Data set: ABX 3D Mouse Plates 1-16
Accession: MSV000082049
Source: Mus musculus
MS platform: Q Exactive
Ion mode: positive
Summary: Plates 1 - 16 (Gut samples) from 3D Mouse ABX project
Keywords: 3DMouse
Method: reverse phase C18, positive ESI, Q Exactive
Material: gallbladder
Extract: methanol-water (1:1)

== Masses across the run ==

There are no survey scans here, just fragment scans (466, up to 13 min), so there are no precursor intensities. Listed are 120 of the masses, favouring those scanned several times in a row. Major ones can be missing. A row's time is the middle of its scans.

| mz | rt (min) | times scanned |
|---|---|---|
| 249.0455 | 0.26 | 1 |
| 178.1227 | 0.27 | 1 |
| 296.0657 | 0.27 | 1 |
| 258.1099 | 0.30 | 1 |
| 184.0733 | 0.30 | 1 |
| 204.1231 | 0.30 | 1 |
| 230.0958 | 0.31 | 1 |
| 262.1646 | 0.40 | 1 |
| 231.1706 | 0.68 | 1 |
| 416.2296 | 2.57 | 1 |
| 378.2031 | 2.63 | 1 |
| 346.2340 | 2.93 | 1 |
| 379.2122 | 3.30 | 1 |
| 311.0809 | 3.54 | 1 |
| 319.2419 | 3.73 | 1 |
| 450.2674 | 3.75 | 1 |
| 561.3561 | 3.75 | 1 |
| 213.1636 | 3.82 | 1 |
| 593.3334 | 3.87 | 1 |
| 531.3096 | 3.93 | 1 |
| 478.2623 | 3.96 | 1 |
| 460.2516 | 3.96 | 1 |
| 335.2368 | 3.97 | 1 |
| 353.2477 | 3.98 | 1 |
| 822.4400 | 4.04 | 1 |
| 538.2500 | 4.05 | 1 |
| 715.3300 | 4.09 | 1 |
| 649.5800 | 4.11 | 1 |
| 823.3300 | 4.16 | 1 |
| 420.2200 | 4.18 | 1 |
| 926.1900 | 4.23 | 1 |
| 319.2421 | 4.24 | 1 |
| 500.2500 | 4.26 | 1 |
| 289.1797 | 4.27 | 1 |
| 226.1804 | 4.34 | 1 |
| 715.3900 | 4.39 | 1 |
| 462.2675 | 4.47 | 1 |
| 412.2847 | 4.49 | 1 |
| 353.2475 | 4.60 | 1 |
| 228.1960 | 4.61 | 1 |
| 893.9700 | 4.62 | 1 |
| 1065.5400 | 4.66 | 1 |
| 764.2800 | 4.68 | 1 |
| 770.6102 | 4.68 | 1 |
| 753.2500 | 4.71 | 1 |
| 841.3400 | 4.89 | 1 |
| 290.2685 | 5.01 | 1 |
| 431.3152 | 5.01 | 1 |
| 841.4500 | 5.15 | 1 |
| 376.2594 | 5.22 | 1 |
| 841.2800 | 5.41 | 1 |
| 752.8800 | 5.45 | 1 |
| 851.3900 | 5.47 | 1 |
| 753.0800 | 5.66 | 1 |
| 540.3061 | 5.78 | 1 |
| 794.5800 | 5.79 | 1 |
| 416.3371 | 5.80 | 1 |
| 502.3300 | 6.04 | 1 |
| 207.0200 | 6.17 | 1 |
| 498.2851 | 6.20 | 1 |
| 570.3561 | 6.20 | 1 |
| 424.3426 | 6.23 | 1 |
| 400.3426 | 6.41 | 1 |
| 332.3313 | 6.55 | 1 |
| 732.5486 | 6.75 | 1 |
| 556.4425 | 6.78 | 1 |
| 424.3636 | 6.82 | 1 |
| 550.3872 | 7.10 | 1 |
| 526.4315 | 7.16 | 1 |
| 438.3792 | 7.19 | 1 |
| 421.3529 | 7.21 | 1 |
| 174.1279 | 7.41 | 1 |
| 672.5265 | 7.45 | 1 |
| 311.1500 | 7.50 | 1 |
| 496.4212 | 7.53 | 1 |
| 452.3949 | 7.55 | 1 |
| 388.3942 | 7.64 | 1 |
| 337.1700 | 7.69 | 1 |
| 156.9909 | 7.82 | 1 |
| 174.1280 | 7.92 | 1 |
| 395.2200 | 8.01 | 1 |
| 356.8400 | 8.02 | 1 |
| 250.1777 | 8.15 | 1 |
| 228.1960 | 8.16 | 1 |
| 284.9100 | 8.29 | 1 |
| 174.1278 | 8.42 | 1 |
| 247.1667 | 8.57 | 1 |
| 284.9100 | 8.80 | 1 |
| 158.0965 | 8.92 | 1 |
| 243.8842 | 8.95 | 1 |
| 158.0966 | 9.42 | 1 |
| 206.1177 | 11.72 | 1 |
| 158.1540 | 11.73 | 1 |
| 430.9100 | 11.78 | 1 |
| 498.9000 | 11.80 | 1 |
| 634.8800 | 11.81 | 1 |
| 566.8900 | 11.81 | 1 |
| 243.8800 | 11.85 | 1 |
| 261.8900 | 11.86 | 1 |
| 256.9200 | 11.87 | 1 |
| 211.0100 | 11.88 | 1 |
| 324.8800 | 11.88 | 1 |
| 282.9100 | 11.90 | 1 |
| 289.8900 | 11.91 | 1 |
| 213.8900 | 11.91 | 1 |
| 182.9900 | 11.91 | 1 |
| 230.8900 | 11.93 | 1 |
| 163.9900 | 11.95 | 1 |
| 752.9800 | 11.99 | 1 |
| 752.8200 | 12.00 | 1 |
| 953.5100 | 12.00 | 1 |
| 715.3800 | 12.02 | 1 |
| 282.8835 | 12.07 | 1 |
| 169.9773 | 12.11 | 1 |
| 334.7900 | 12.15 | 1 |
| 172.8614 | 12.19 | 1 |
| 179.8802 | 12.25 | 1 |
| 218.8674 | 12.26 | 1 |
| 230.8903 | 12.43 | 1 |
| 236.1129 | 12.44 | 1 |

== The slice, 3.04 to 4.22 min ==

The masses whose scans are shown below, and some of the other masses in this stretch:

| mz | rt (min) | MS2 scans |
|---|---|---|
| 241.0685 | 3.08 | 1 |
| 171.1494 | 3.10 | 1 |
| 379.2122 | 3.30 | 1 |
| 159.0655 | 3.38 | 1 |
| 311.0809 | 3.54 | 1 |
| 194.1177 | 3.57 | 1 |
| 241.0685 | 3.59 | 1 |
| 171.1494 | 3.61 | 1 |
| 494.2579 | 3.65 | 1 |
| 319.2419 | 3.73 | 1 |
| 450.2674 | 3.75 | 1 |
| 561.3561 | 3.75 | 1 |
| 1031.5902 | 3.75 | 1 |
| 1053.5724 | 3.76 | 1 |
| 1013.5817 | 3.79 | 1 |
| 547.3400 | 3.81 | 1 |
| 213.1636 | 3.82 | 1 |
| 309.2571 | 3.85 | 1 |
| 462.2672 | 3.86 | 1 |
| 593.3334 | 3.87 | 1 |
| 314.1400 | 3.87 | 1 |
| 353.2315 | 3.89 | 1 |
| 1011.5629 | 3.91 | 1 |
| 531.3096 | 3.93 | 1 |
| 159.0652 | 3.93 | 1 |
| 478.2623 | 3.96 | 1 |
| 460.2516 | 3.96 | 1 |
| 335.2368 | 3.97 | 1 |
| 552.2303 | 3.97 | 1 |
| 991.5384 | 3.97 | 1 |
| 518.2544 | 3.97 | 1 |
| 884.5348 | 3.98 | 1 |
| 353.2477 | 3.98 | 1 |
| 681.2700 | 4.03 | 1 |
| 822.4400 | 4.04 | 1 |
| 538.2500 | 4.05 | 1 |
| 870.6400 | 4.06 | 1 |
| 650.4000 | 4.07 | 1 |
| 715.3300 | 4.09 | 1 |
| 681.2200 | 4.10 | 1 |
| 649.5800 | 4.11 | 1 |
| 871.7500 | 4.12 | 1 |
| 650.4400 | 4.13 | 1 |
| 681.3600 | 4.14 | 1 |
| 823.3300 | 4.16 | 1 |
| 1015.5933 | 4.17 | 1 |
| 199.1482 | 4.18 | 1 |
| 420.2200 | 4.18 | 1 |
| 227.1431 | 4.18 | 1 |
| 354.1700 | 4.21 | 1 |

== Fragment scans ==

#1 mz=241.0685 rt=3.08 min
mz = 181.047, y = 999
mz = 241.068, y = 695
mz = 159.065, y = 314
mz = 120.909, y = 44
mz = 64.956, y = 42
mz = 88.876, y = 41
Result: Tentatively triacetin, CC(=O)OCC(COC(C)=O)OC(C)=O or a related isomer (C9H14O6, [M+Na]+). Estimated probability 0.55.
Annotated peaks:
m/z 159.065 C7H11O4+ (C2H3NaO2 lost)
m/z 181.047 C7H10NaO4+ (C2H4O2 lost)
m/z 241.068 C9H14NaO6+ precursor
Candidates for C9H14O6 [M+Na]+, with the chance of each:
triacetin, CC(=O)OCC(COC(C)=O)OC(C)=O (44%)
dimethyl 3-acetyloxypentanedioate, COC(=O)CC(CC(=O)OC)OC(C)=O (6%)
something else (50%)

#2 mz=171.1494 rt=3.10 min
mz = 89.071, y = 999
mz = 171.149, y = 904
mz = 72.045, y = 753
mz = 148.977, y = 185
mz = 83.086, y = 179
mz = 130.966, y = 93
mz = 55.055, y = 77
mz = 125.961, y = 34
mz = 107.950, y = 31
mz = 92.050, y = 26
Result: Likely formula C9H18N2O ([M+H]+, ion C9H19N2O+). Estimated probability 0.90.
Annotated peaks:
m/z 55.055 C4H7+ (C5H12N2O lost)
m/z 72.045 C3H6NO+ (C6H13N lost)
m/z 83.086 C6H11+ (C3H8N2O lost)
m/z 89.071 C3H9N2O+ (C6H10 lost)
m/z 171.149 C9H19N2O+ precursor
Candidates for C9H18N2O [M+H]+, with the chance of each:
3-Cyclohexyl-1,1-dimethylurea, CN(C)C(=O)NC1CCCCC1 (28%)
something else (72%)

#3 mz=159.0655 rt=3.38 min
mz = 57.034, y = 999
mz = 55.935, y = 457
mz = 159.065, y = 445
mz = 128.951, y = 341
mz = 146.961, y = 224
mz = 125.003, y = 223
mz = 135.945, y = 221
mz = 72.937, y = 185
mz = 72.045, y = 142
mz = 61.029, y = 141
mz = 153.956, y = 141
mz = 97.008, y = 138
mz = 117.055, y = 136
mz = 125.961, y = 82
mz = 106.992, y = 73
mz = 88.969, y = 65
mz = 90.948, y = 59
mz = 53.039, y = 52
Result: Best ion formula, uncertain: C7H11O4+.

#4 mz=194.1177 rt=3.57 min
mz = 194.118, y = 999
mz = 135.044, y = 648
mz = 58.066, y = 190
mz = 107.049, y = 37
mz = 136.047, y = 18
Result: Tentatively (4-carboxyphenyl)methyl-trimethylazanium, C[N+](C)(C)Cc1ccc(C(=O)O)cc1 (C11H16NO2, [M]+). Estimated probability 0.58.
Annotated peaks:
m/z 58.066 C3H8N+ (C8H8O2 lost)
m/z 107.049 C7H7O+ (C4H9NO lost)
m/z 135.044 C8H7O2+ (C3H9N lost)
m/z 194.118 C11H16NO2+ precursor
Candidates for C11H16NO2 [M]+, with the chance of each:
(4-carboxyphenyl)methyl-trimethylazanium, C[N+](C)(C)Cc1ccc(C(=O)O)cc1 (58%)
(3-carboxyphenyl)methyl-trimethylazanium, C[N+](C)(C)Cc1cccc(C(=O)O)c1 (6%)
something else (36%)

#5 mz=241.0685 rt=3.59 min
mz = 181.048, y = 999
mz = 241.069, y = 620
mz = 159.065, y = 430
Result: Tentatively triacetin, CC(=O)OCC(COC(C)=O)OC(C)=O (C9H14O6, [M+Na]+). Estimated probability 0.69. Class: Glycerolipids.
Annotated peaks:
m/z 159.065 C7H11O4+ (C2H3NaO2 lost)
m/z 181.048 C7H10NaO4+ (C2H4O2 lost)
m/z 241.069 C9H14NaO6+ precursor
Candidates for C9H14O6 [M+Na]+, with the chance of each:
triacetin, CC(=O)OCC(COC(C)=O)OC(C)=O (69%)
something else (31%)

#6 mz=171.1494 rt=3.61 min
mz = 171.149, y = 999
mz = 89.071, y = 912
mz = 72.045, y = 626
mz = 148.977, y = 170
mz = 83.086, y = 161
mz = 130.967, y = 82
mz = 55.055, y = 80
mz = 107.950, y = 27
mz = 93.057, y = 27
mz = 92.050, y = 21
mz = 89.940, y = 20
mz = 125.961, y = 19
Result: Likely formula C9H18N2O ([M+H]+, ion C9H19N2O+). Estimated probability 0.89.
Annotated peaks:
m/z 55.055 C4H7+ (C5H12N2O lost)
m/z 72.045 C3H6NO+ (C6H13N lost)
m/z 83.086 C6H11+ (C3H8N2O lost)
m/z 89.071 C3H9N2O+ (C6H10 lost)
m/z 171.149 C9H19N2O+ precursor
Candidates for C9H18N2O [M+H]+, with the chance of each:
3-Cyclohexyl-1,1-dimethylurea, CN(C)C(=O)NC1CCCCC1 (28%)
something else (72%)

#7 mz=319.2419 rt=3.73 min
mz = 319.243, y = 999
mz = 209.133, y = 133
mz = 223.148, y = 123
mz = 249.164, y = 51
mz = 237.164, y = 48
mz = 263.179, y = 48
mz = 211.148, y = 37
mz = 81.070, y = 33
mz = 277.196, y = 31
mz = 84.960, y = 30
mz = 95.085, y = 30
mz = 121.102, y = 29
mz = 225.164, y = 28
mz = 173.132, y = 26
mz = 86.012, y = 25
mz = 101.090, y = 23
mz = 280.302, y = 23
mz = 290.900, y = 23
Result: Best ion formula, uncertain: C24H31+. Estimated probability 0.69.
Annotated peaks:
m/z 81.070 C6H9+
m/z 95.085 C7H11+
m/z 121.102 C9H13+ (C15H18 lost)
m/z 173.132 C13H17+ (C11H14 lost)
m/z 209.133 C16H17+ (C8H14 lost)
m/z 211.148 C16H19+ (C8H12 lost)
m/z 223.148 C17H19+ (C7H12 lost)
m/z 225.164 C17H21+ (C7H10 lost)
m/z 237.164 C18H21+ (C6H10 lost)
m/z 249.164 C19H21+ (C5H10 lost)
m/z 319.243 C24H31+ precursor

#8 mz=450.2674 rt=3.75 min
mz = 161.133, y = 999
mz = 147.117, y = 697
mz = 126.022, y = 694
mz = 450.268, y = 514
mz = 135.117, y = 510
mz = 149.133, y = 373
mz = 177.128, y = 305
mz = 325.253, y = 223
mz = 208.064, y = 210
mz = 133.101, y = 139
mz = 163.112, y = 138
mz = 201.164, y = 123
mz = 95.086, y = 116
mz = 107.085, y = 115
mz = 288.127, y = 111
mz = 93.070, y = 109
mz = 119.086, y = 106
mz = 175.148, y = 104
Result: Tentatively CC(CC(=O)NCCS(=O)(=O)O)C1CCC2C3C(O)CC4CC(O)CCC4(C)C3CCC12C or a related isomer (C25H43NO6S, [M+H-2H2O]+). Estimated probability 0.68.
Annotated peaks:
m/z 93.070 C7H9+
m/z 95.086 C7H11+
m/z 107.085 C8H11+
m/z 119.086 C9H11+
m/z 126.022 C2H8NO3S+
m/z 133.101 C10H13+
m/z 135.117 C10H15+
m/z 147.117 C11H15+
m/z 149.133 C11H17+
m/z 161.133 C12H17+
m/z 163.112 C11H15O+
m/z 175.148 C13H19+
m/z 177.128 C12H17O+
m/z 201.164 C15H21+
m/z 208.064 C7H14NO4S+
m/z 288.127 C13H22NO4S+ (C12H18 lost)
m/z 325.253 C23H33O+ (C2H7NO3S lost)
m/z 450.268 C25H40NO4S+ precursor

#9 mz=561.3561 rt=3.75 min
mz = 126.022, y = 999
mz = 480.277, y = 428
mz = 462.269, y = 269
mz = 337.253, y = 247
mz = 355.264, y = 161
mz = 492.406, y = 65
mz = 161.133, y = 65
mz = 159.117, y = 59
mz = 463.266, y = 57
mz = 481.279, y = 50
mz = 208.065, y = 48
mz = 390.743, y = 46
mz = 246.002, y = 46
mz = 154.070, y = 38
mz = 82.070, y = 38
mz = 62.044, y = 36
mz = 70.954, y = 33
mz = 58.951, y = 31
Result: Best ion formula, uncertain: C28H53N2O7S+. Estimated probability 0.68. Class: Steroids and steroid derivatives.
Annotated peaks:
m/z 126.022 C2H8NO3S+
m/z 159.117 C12H15+
m/z 161.133 C12H17+
m/z 208.065 C7H14NO4S+
m/z 337.253 C16H37N2O3S+
m/z 462.269 C26H40NO4S+
m/z 480.277 C26H42NO5S+
Candidates for C28H49NO7S [M+NH4]+, with the chance of each:
CCC1C(O)C2C3CCC(C(C)CCC(=O)NCCS(=O)(=O)O)C3(C)CC(O)C2C2(C)CCC(O)CC12 (10%)
COC1(OC)CCC2(C)C(CC(O)C3C2CCC2(C)C(C(C)CCC(=O)NCCS(=O)(=O)O)CCC32)C1 (in silico) (6%)
something else (84%)

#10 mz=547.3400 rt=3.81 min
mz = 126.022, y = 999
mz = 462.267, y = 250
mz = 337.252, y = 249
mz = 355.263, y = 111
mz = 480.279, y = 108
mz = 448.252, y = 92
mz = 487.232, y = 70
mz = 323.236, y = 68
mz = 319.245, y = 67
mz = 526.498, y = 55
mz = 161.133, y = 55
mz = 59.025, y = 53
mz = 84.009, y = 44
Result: Tentative formulas, best first: C27H51N2O7S+, score 0.09.

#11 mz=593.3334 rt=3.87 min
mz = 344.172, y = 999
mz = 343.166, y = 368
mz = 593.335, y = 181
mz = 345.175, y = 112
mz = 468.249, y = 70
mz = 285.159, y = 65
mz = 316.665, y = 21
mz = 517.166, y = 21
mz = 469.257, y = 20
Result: Likely formula C33H44N4O6 ([M+H]+, ion C33H45N4O6+). Estimated probability 0.74. Class: Tetrapyrroles and derivatives.
Annotated peaks:
m/z 285.159 C17H21N2O2+
m/z 343.166 C19H23N2O4+
m/z 344.172 C19H24N2O4+•
m/z 468.249 C26H34N3O5+ (C7H11NO lost)
m/z 593.335 C33H45N4O6+ precursor
Candidates for C33H44N4O6 [M+H]+, with the chance of each:
CCC1=C(C)C(Cc2[nH]c(C=C3N=C(CC4NC(=O)C(C)C4CC)C(C)=C3CCC(=O)O)c(CCC(=O)O)c2C)NC1=O (in silico) (16%)
something else (84%)

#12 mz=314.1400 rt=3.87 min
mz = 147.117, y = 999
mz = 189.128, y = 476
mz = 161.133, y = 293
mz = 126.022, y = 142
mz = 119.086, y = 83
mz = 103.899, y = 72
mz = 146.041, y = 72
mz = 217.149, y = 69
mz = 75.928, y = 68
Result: Best ion formula, uncertain: C15H24NO4S+. Estimated probability 0.69.
Annotated peaks:
m/z 119.086 C9H11+ (C6H13NO4S lost)
m/z 126.022 C2H8NO3S+ (C13H16O lost)
m/z 147.117 C11H15+ (C4H9NO4S lost)
m/z 161.133 C12H17+ (C3H7NO4S lost)
m/z 189.128 C13H17O+ (C2H7NO3S lost)

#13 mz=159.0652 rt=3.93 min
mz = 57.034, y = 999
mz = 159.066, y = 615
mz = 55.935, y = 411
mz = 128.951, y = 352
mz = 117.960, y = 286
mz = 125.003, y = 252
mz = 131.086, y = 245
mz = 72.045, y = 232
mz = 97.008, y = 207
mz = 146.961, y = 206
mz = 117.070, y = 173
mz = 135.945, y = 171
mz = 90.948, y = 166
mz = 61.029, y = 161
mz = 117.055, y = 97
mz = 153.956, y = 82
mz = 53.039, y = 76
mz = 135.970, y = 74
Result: Likely formula C7H10O4 ([M+H]+, ion C7H11O4+).

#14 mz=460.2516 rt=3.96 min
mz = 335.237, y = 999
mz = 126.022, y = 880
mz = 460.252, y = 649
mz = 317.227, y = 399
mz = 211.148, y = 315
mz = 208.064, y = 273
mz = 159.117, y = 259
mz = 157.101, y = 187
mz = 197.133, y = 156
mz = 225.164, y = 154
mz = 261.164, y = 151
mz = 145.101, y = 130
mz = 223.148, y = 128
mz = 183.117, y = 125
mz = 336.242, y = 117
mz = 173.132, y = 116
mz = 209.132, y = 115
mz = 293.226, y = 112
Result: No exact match. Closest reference: Taurodeoxycholic acid, CC(CCC(=O)NCCS(=O)(=O)O)C1CCC2C3CCC4CC(O)CCC4(C)C3CC(O)C12C ([M+H-2H2O]+ 464.2829), shifted by -4.0313 (-H4). That gives C26H38NO4S+. The scaffold is a hypothesis.
Annotated peaks:
m/z 126.022 C2H8NO3S+
m/z 145.101 C11H13+
m/z 157.101 C12H13+
m/z 159.117 C12H15+
m/z 173.132 C13H17+
m/z 183.117 C14H15+
m/z 197.133 C15H17+
m/z 208.064 C7H14NO4S+
m/z 209.132 C16H17+
m/z 211.148 C16H19+
m/z 223.148 C17H19+
m/z 225.164 C17H21+
m/z 317.227 C24H29+
m/z 335.237 C24H31O+ (C2H7NO3S lost)
m/z 460.252 C26H38NO4S+ precursor

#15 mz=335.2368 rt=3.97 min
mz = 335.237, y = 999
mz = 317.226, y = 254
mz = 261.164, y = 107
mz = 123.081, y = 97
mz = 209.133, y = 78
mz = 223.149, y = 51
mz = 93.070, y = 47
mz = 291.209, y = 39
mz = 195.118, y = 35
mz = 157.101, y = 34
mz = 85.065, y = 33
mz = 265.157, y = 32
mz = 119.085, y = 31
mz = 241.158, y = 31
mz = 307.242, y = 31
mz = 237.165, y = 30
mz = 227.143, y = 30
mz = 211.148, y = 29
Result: Best ion formula, uncertain: C24H31O+. Estimated probability 0.53.
Annotated peaks:
m/z 85.065 C5H9O+
m/z 93.070 C7H9+
m/z 119.085 C9H11+
m/z 123.081 C8H11O+
m/z 157.101 C12H13+ (C12H18O lost)
m/z 195.118 C15H15+ (C9H16O lost)
m/z 209.133 C16H17+ (C8H14O lost)
m/z 211.148 C16H19+ (C8H12O lost)
m/z 223.149 C17H19+ (C7H12O lost)
m/z 227.143 C16H19O+ (C8H12 lost)
m/z 261.164 C20H21+ (C4H10O lost)
m/z 307.242 C23H31+ (CO lost)
m/z 317.226 C24H29+ (H2O lost)
m/z 335.237 C24H31O+ precursor

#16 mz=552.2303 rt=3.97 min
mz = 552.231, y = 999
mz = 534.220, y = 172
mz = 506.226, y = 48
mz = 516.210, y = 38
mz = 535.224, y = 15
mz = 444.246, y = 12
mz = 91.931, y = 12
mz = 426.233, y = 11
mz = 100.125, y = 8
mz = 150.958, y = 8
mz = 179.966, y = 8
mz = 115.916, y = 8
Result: Mass differences fit H2O to 534.220, 2 H2O to 516.210, CH2O2 to 506.226.

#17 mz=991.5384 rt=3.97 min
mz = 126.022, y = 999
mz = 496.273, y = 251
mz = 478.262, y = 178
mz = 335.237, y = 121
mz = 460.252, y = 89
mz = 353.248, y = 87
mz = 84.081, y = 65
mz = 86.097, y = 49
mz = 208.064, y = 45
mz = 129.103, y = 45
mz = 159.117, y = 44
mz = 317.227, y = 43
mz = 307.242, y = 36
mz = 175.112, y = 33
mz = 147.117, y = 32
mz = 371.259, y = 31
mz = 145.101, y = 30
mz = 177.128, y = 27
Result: Best ion formula, uncertain: C52H83N2O12S2+. Estimated probability 0.71.
Annotated peaks:
m/z 84.081 C5H10N+
m/z 86.097 C5H12N+
m/z 126.022 C2H8NO3S+
m/z 129.103 C6H13N2O+
m/z 159.117 C12H15+
m/z 208.064 C7H14NO4S+
m/z 460.252 C26H38NO4S+
m/z 478.262 C26H40NO5S+
m/z 496.273 C26H42NO6S+

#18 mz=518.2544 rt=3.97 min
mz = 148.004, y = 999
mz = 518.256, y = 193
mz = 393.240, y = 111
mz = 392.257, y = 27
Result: Likely formula C26H41NO6S ([M+Na]+, ion C26H41NNaO6S+). Estimated probability 0.95. Class: Steroids and steroid derivatives.
Annotated peaks:
m/z 393.240 C24H34NaO3+ (C2H7NO3S lost)
m/z 518.256 C26H41NNaO6S+ precursor

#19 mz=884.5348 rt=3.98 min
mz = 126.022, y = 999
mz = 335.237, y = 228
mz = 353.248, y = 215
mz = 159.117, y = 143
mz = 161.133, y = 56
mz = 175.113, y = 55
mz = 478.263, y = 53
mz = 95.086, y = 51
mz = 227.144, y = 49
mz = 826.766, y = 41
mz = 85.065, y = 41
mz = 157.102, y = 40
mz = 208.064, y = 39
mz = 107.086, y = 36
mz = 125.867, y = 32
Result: Likely formula C21H39NO6S ([2M+NH4]+, ion C42H82N3O12S2+). Another ion of the same compound would help confirm this. Estimated probability 0.78.
Annotated peaks:
m/z 85.065 C5H9O+
m/z 95.086 C7H11+
m/z 126.022 C2H8NO3S+
m/z 157.102 C12H13+
m/z 159.117 C12H15+
m/z 161.133 C12H17+
m/z 227.144 C16H19O+
m/z 478.263 C26H40NO5S+

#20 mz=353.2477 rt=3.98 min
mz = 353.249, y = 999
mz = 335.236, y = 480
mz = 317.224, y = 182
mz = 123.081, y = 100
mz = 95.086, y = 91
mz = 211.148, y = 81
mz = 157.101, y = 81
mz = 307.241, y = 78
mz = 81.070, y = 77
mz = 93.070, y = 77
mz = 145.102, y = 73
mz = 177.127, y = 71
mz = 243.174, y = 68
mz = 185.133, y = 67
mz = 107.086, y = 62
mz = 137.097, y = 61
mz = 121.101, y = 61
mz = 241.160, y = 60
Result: Ion formula C24H33O2+; adduct and structure open. Estimated probability 0.98.
Annotated peaks:
m/z 81.070 C6H9+
m/z 93.070 C7H9+
m/z 95.086 C7H11+
m/z 107.086 C8H11+
m/z 121.101 C9H13+
m/z 123.081 C8H11O+
m/z 137.097 C9H13O+
m/z 145.102 C11H13+
m/z 157.101 C12H13+ (C12H20O2 lost)
m/z 177.127 C12H17O+ (C12H16O lost)
m/z 185.133 C14H17+ (C10H16O2 lost)
m/z 211.148 C16H19+ (C8H14O2 lost)
m/z 241.160 C17H21O+ (C7H12O lost)
m/z 243.174 C17H23O+ (C7H10O lost)
m/z 353.249 C24H33O2+ precursor

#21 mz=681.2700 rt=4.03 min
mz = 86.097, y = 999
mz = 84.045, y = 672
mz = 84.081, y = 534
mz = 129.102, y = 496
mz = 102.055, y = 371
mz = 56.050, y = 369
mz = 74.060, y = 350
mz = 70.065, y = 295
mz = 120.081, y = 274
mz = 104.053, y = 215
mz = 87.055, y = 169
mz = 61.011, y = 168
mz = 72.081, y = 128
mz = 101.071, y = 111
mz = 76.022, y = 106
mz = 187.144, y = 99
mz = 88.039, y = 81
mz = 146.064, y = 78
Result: Best ion formula, uncertain: C27H50N2NaO12S2+. Another ion of the same compound would help confirm this. Estimated probability 0.64.
Annotated peaks:
m/z 56.050 C3H6N+
m/z 61.011 C2H5S+
m/z 70.065 C4H8N+
m/z 72.081 C4H10N+
m/z 74.060 C3H8NO+
m/z 76.022 C2H6NS+
m/z 84.045 C4H6NO+
m/z 84.081 C5H10N+
m/z 86.097 C5H12N+
m/z 87.055 C3H7N2O+
m/z 88.039 C3H6NO2+
m/z 101.071 C4H9N2O+
m/z 102.055 C4H8NO2+
m/z 104.053 C4H10NS+
m/z 120.081 C8H10N+
m/z 129.102 C6H13N2O+
m/z 146.064 C6H12NOS+
m/z 187.144 C9H19N2O2+

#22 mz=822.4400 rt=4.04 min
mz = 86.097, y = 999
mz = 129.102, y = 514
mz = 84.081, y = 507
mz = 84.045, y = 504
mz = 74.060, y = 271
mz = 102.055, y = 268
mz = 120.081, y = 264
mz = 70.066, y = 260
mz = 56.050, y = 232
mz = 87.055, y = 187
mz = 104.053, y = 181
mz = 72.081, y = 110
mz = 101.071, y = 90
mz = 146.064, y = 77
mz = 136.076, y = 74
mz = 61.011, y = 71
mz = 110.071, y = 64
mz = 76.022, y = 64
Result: Best ion formula, uncertain: C42H60N7O10+. Another ion of the same compound would help confirm this. Estimated probability 0.73.
Annotated peaks:
m/z 56.050 C3H6N+
m/z 70.066 C4H8N+
m/z 72.081 C4H10N+
m/z 74.060 C3H8NO+
m/z 84.045 C4H6NO+
m/z 84.081 C5H10N+
m/z 86.097 C5H12N+
m/z 87.055 C3H7N2O+
m/z 101.071 C4H9N2O+
m/z 102.055 C4H8NO2+
m/z 110.071 C5H8N3+
m/z 120.081 C8H10N+
m/z 129.102 C6H13N2O+
m/z 136.076 C8H10NO+

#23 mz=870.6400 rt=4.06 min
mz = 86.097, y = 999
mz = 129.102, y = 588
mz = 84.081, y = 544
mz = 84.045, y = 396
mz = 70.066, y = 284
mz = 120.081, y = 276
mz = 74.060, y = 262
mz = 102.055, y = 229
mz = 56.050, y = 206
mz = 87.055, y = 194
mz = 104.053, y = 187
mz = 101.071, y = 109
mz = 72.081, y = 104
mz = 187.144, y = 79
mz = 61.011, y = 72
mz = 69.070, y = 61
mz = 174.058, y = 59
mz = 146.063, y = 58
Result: By mass alone: 129.102 C6H13N2O+, 120.081 C8H10N+, 102.055 C4H8NO2+, 101.071 C4H9N2O+, 87.055 C3H7N2O+, 86.097 C5H12N+, 84.081 C5H10N+, 84.045 C4H6NO+, 74.060 C3H8NO+, 72.081 C4H10N+, 70.066 C4H8N+, 69.070 C5H9+, 56.050 C3H6N+. Possible markers: 120.081 (phenylalanine immonium), 86.097 (leucine or isoleucine immonium), 84.081 (lysine or pipecolate immonium).

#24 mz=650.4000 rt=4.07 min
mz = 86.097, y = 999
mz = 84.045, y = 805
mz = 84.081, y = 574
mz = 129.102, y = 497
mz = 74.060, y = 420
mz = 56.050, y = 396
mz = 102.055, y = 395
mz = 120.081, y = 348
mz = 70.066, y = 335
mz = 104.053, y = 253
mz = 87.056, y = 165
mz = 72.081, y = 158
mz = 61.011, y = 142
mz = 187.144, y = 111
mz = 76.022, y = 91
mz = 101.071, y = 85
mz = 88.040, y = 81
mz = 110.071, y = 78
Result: By mass alone: 129.102 C6H13N2O+, 120.081 C8H10N+, 110.071 C5H8N3+, 102.055 C4H8NO2+, 101.071 C4H9N2O+, 88.040 C3H6NO2+, 87.056 C3H7N2O+, 86.097 C5H12N+, 84.081 C5H10N+, 84.045 C4H6NO+, 74.060 C3H8NO+, 72.081 C4H10N+, 70.066 C4H8N+. Possible markers: 120.081 (phenylalanine immonium), 86.097 (leucine or isoleucine immonium), 84.081 (lysine or pipecolate immonium).

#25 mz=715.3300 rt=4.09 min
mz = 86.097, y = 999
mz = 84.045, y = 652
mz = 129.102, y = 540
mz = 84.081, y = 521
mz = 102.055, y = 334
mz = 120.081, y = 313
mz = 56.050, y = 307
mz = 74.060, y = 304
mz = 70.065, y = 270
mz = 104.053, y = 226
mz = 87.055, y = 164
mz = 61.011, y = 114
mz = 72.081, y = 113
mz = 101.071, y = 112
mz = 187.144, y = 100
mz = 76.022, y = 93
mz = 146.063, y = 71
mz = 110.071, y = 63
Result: By mass alone: 129.102 C6H13N2O+, 120.081 C8H10N+, 110.071 C5H8N3+, 102.055 C4H8NO2+, 101.071 C4H9N2O+, 87.055 C3H7N2O+, 86.097 C5H12N+, 84.081 C5H10N+, 84.045 C4H6NO+, 74.060 C3H8NO+, 72.081 C4H10N+, 70.065 C4H8N+, 56.050 C3H6N+. Possible markers: 120.081 (phenylalanine immonium), 86.097 (leucine or isoleucine immonium), 84.081 (lysine or pipecolate immonium).

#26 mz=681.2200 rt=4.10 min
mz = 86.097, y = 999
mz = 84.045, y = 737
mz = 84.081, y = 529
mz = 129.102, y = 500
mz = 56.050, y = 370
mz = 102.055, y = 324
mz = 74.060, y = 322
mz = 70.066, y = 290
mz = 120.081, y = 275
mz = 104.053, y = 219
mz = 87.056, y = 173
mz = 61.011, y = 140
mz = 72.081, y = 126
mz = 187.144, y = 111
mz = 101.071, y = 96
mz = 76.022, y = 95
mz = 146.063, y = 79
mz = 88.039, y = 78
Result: By mass alone: 129.102 C6H13N2O+, 120.081 C8H10N+, 102.055 C4H8NO2+, 101.071 C4H9N2O+, 88.039 C3H6NO2+, 87.056 C3H7N2O+, 86.097 C5H12N+, 84.081 C5H10N+, 84.045 C4H6NO+, 74.060 C3H8NO+, 72.081 C4H10N+, 70.066 C4H8N+, 56.050 C3H6N+. Possible markers: 120.081 (phenylalanine immonium), 86.097 (leucine or isoleucine immonium), 84.081 (lysine or pipecolate immonium).

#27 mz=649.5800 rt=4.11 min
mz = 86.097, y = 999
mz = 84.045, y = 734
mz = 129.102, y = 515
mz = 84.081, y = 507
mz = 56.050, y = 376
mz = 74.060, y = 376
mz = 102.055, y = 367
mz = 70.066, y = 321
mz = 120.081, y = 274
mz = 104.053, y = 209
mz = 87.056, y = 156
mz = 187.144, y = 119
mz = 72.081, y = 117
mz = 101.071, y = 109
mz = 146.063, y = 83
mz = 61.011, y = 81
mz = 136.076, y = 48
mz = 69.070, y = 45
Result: Tentative formulas, best first: C40H78N2O2P+, score 0.10. By mass alone: 129.102 C6H13N2O+, 120.081 C8H10N+, 102.055 C4H8NO2+, 101.071 C4H9N2O+, 87.056 C3H7N2O+, 86.097 C5H12N+, 84.081 C5H10N+, 84.045 C4H6NO+, 74.060 C3H8NO+, 72.081 C4H10N+, 70.066 C4H8N+, 56.050 C3H6N+. Possible markers: 120.081 (phenylalanine immonium), 86.097 (leucine or isoleucine immonium), 84.081 (lysine or pipecolate immonium).

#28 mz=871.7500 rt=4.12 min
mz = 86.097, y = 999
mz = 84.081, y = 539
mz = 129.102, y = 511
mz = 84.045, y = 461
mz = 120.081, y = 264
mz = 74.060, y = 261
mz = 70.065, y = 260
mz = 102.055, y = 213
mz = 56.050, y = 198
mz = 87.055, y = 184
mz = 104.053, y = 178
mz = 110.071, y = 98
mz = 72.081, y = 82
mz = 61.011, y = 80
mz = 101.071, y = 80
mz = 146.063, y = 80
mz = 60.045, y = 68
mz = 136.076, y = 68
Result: By mass alone: 136.076 C8H10NO+, 129.102 C6H13N2O+, 120.081 C8H10N+, 110.071 C5H8N3+, 102.055 C4H8NO2+, 101.071 C4H9N2O+, 87.055 C3H7N2O+, 86.097 C5H12N+, 84.081 C5H10N+, 84.045 C4H6NO+, 74.060 C3H8NO+, 72.081 C4H10N+, 70.065 C4H8N+, 60.045 C2H6NO+, 56.050 C3H6N+. Possible markers: 120.081 (phenylalanine immonium), 86.097 (leucine or isoleucine immonium), 84.081 (lysine or pipecolate immonium).

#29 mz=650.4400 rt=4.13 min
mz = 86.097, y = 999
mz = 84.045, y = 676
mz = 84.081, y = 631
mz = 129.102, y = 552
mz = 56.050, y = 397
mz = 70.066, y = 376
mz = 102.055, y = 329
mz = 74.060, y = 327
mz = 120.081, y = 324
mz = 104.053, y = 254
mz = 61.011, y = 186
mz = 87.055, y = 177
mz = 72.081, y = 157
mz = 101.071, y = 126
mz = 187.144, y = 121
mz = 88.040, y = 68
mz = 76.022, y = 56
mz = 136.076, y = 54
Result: A weak lead: PC 25:1;O, C33H65NO9P, [M]+. The call may need more than this one scan. Estimated probability 0.54.
Annotated peaks:
m/z 56.050 C3H6N+
m/z 70.066 C4H8N+
m/z 72.081 C4H10N+
m/z 74.060 C3H8NO+
m/z 84.045 C4H6NO+
m/z 84.081 C5H10N+
m/z 86.097 C5H12N+
m/z 88.040 C3H6NO2+
m/z 102.055 C4H8NO2+
m/z 120.081 C8H10N+
m/z 136.076 C8H10NO+

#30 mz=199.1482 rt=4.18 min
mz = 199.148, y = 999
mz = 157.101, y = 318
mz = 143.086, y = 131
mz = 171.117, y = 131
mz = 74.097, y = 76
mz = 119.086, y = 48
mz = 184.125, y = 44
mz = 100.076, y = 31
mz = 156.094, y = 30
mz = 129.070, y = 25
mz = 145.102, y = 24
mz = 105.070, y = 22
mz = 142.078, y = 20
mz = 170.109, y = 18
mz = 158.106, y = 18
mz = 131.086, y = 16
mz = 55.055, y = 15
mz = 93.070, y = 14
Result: Ion formula C15H19+; adduct and structure open. Estimated probability 1.00.
Annotated peaks:
m/z 55.055 C4H7+ (C11H12 lost)
m/z 93.070 C7H9+ (C8H10 lost)
m/z 105.070 C8H9+ (C7H10 lost)
m/z 119.086 C9H11+ (C6H8 lost)
m/z 129.070 C10H9+ (C5H10 lost)
m/z 131.086 C10H11+ (C5H8 lost)
m/z 143.086 C11H11+ (C4H8 lost)
m/z 145.102 C11H13+ (C4H6 lost)
m/z 157.101 C12H13+ (C3H6 lost)
m/z 171.117 C13H15+ (C2H4 lost)
m/z 184.125 C14H16+•
m/z 199.148 C15H19+ precursor

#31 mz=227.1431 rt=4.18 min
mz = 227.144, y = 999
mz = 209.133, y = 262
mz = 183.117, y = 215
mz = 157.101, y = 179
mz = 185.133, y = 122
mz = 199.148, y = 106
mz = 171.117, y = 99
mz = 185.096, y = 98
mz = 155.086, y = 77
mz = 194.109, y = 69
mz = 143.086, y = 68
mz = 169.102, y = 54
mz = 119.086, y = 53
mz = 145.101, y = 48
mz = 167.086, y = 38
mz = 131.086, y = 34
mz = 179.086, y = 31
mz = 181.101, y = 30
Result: Ion formula C16H19O+; adduct and structure open. Estimated probability 1.00.
Annotated peaks:
m/z 119.086 C9H11+ (C7H8O lost)
m/z 131.086 C10H11+ (C6H8O lost)
m/z 143.086 C11H11+ (C5H8O lost)
m/z 145.101 C11H13+ (C5H6O lost)
m/z 155.086 C12H11+ (C4H8O lost)
m/z 157.101 C12H13+ (C4H6O lost)
m/z 167.086 C13H11+ (C3H8O lost)
m/z 169.102 C13H13+ (C3H6O lost)
m/z 171.117 C13H15+ (C3H4O lost)
m/z 179.086 C14H11+
m/z 181.101 C14H13+ (C2H6O lost)
m/z 183.117 C14H15+ (C2H4O lost)
m/z 185.096 C13H13O+ (C3H6 lost)
m/z 185.133 C14H17+ (C2H2O lost)
m/z 194.109 C15H14+•
m/z 199.148 C15H19+ (CO lost)
m/z 209.133 C16H17+ (H2O lost)
m/z 227.144 C16H19O+ precursor

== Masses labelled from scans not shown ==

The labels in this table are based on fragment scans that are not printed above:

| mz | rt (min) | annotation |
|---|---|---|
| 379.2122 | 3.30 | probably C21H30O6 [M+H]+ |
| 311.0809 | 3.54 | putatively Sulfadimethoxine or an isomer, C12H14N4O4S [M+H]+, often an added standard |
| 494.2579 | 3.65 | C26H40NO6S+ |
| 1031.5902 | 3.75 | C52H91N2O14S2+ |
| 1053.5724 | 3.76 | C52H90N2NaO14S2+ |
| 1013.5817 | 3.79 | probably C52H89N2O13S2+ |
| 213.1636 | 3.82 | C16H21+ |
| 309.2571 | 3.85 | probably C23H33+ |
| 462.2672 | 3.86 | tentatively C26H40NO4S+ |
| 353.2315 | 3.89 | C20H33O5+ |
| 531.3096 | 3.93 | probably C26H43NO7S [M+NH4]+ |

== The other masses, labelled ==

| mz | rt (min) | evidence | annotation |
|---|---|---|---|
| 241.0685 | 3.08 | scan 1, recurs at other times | tentatively triacetin or an isomer, C9H14O6 [M+Na]+ (perhaps background, or a peak's tail) |
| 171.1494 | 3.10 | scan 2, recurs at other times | probably C9H18N2O [M+H]+ (perhaps background, or a peak's tail) |
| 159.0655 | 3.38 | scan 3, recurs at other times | tentatively C7H11O4+ (perhaps background, or a peak's tail) |
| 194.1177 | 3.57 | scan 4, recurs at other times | tentatively (4-carboxyphenyl)methyl-trimethylazanium, C11H16NO2 [M]+, usually a lab contaminant (perhaps background, or a peak's tail) |
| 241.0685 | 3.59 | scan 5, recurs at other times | tentatively triacetin, C9H14O6 [M+Na]+ (perhaps background, or a peak's tail) |
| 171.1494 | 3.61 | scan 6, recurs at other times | probably C9H18N2O [M+H]+ (perhaps background, or a peak's tail) |
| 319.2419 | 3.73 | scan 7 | tentatively C24H31+ |
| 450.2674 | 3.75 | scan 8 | tentatively CC(CC(=O)NCCS(=O)(=O)O)C1CCC2C3C(O)CC4CC(O)CCC4(C)C3CCC12C or an isomer, C25H43NO6S [M+H-2H2O]+ |
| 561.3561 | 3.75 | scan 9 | tentatively C28H53N2O7S+ |
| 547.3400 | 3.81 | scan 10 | no label |
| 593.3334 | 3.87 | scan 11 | probably C33H44N4O6 [M+H]+ |
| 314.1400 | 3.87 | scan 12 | tentatively C15H24NO4S+ |
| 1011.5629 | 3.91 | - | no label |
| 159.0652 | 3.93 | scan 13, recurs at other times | probably C7H10O4 [M+H]+ (perhaps background, or a peak's tail) |
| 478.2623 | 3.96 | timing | probably [M+H-2H2O]+ of the molecule that gives 531.3096 (C26H43NO7S) |
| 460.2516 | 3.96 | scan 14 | C26H38NO4S+ |
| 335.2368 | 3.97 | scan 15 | tentatively C24H31O+ |
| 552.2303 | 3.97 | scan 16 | no label |
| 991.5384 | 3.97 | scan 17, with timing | probably [2M+H]+ of the molecule that gives 518.2544 (C26H41NO6S) |
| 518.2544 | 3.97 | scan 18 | probably C26H41NO6S [M+Na]+ |
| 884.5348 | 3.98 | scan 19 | probably C21H39NO6S [2M+NH4]+ |
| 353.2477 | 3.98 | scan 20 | C24H33O2+ |
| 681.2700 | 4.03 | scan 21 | tentatively C27H50N2NaO12S2+ |
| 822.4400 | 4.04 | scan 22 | tentatively C42H60N7O10+ |
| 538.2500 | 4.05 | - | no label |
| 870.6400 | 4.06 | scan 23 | no label |
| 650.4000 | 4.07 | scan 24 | no label |
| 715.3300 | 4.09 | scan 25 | no label |
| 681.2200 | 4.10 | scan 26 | no label |
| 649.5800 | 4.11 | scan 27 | no label |
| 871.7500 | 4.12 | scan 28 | no label |
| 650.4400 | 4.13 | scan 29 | tentatively PC 25:1;O, C33H65NO9P [M]+ |
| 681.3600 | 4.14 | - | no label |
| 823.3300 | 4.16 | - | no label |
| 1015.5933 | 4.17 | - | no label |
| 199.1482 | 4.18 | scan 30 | C15H19+ |
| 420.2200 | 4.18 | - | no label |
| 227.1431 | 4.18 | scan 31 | C16H19O+ |
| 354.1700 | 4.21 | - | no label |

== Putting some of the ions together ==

- At 3.93 min, 2 masses probably come from one molecule, C26H43NO7S: 531.3096 [M+NH4]+ and 478.2623 [M+H-2H2O]+.
- At 3.97 min, 2 masses probably come from one molecule, C26H41NO6S: 518.2544 [M+Na]+ and 991.5384 [2M+H]+.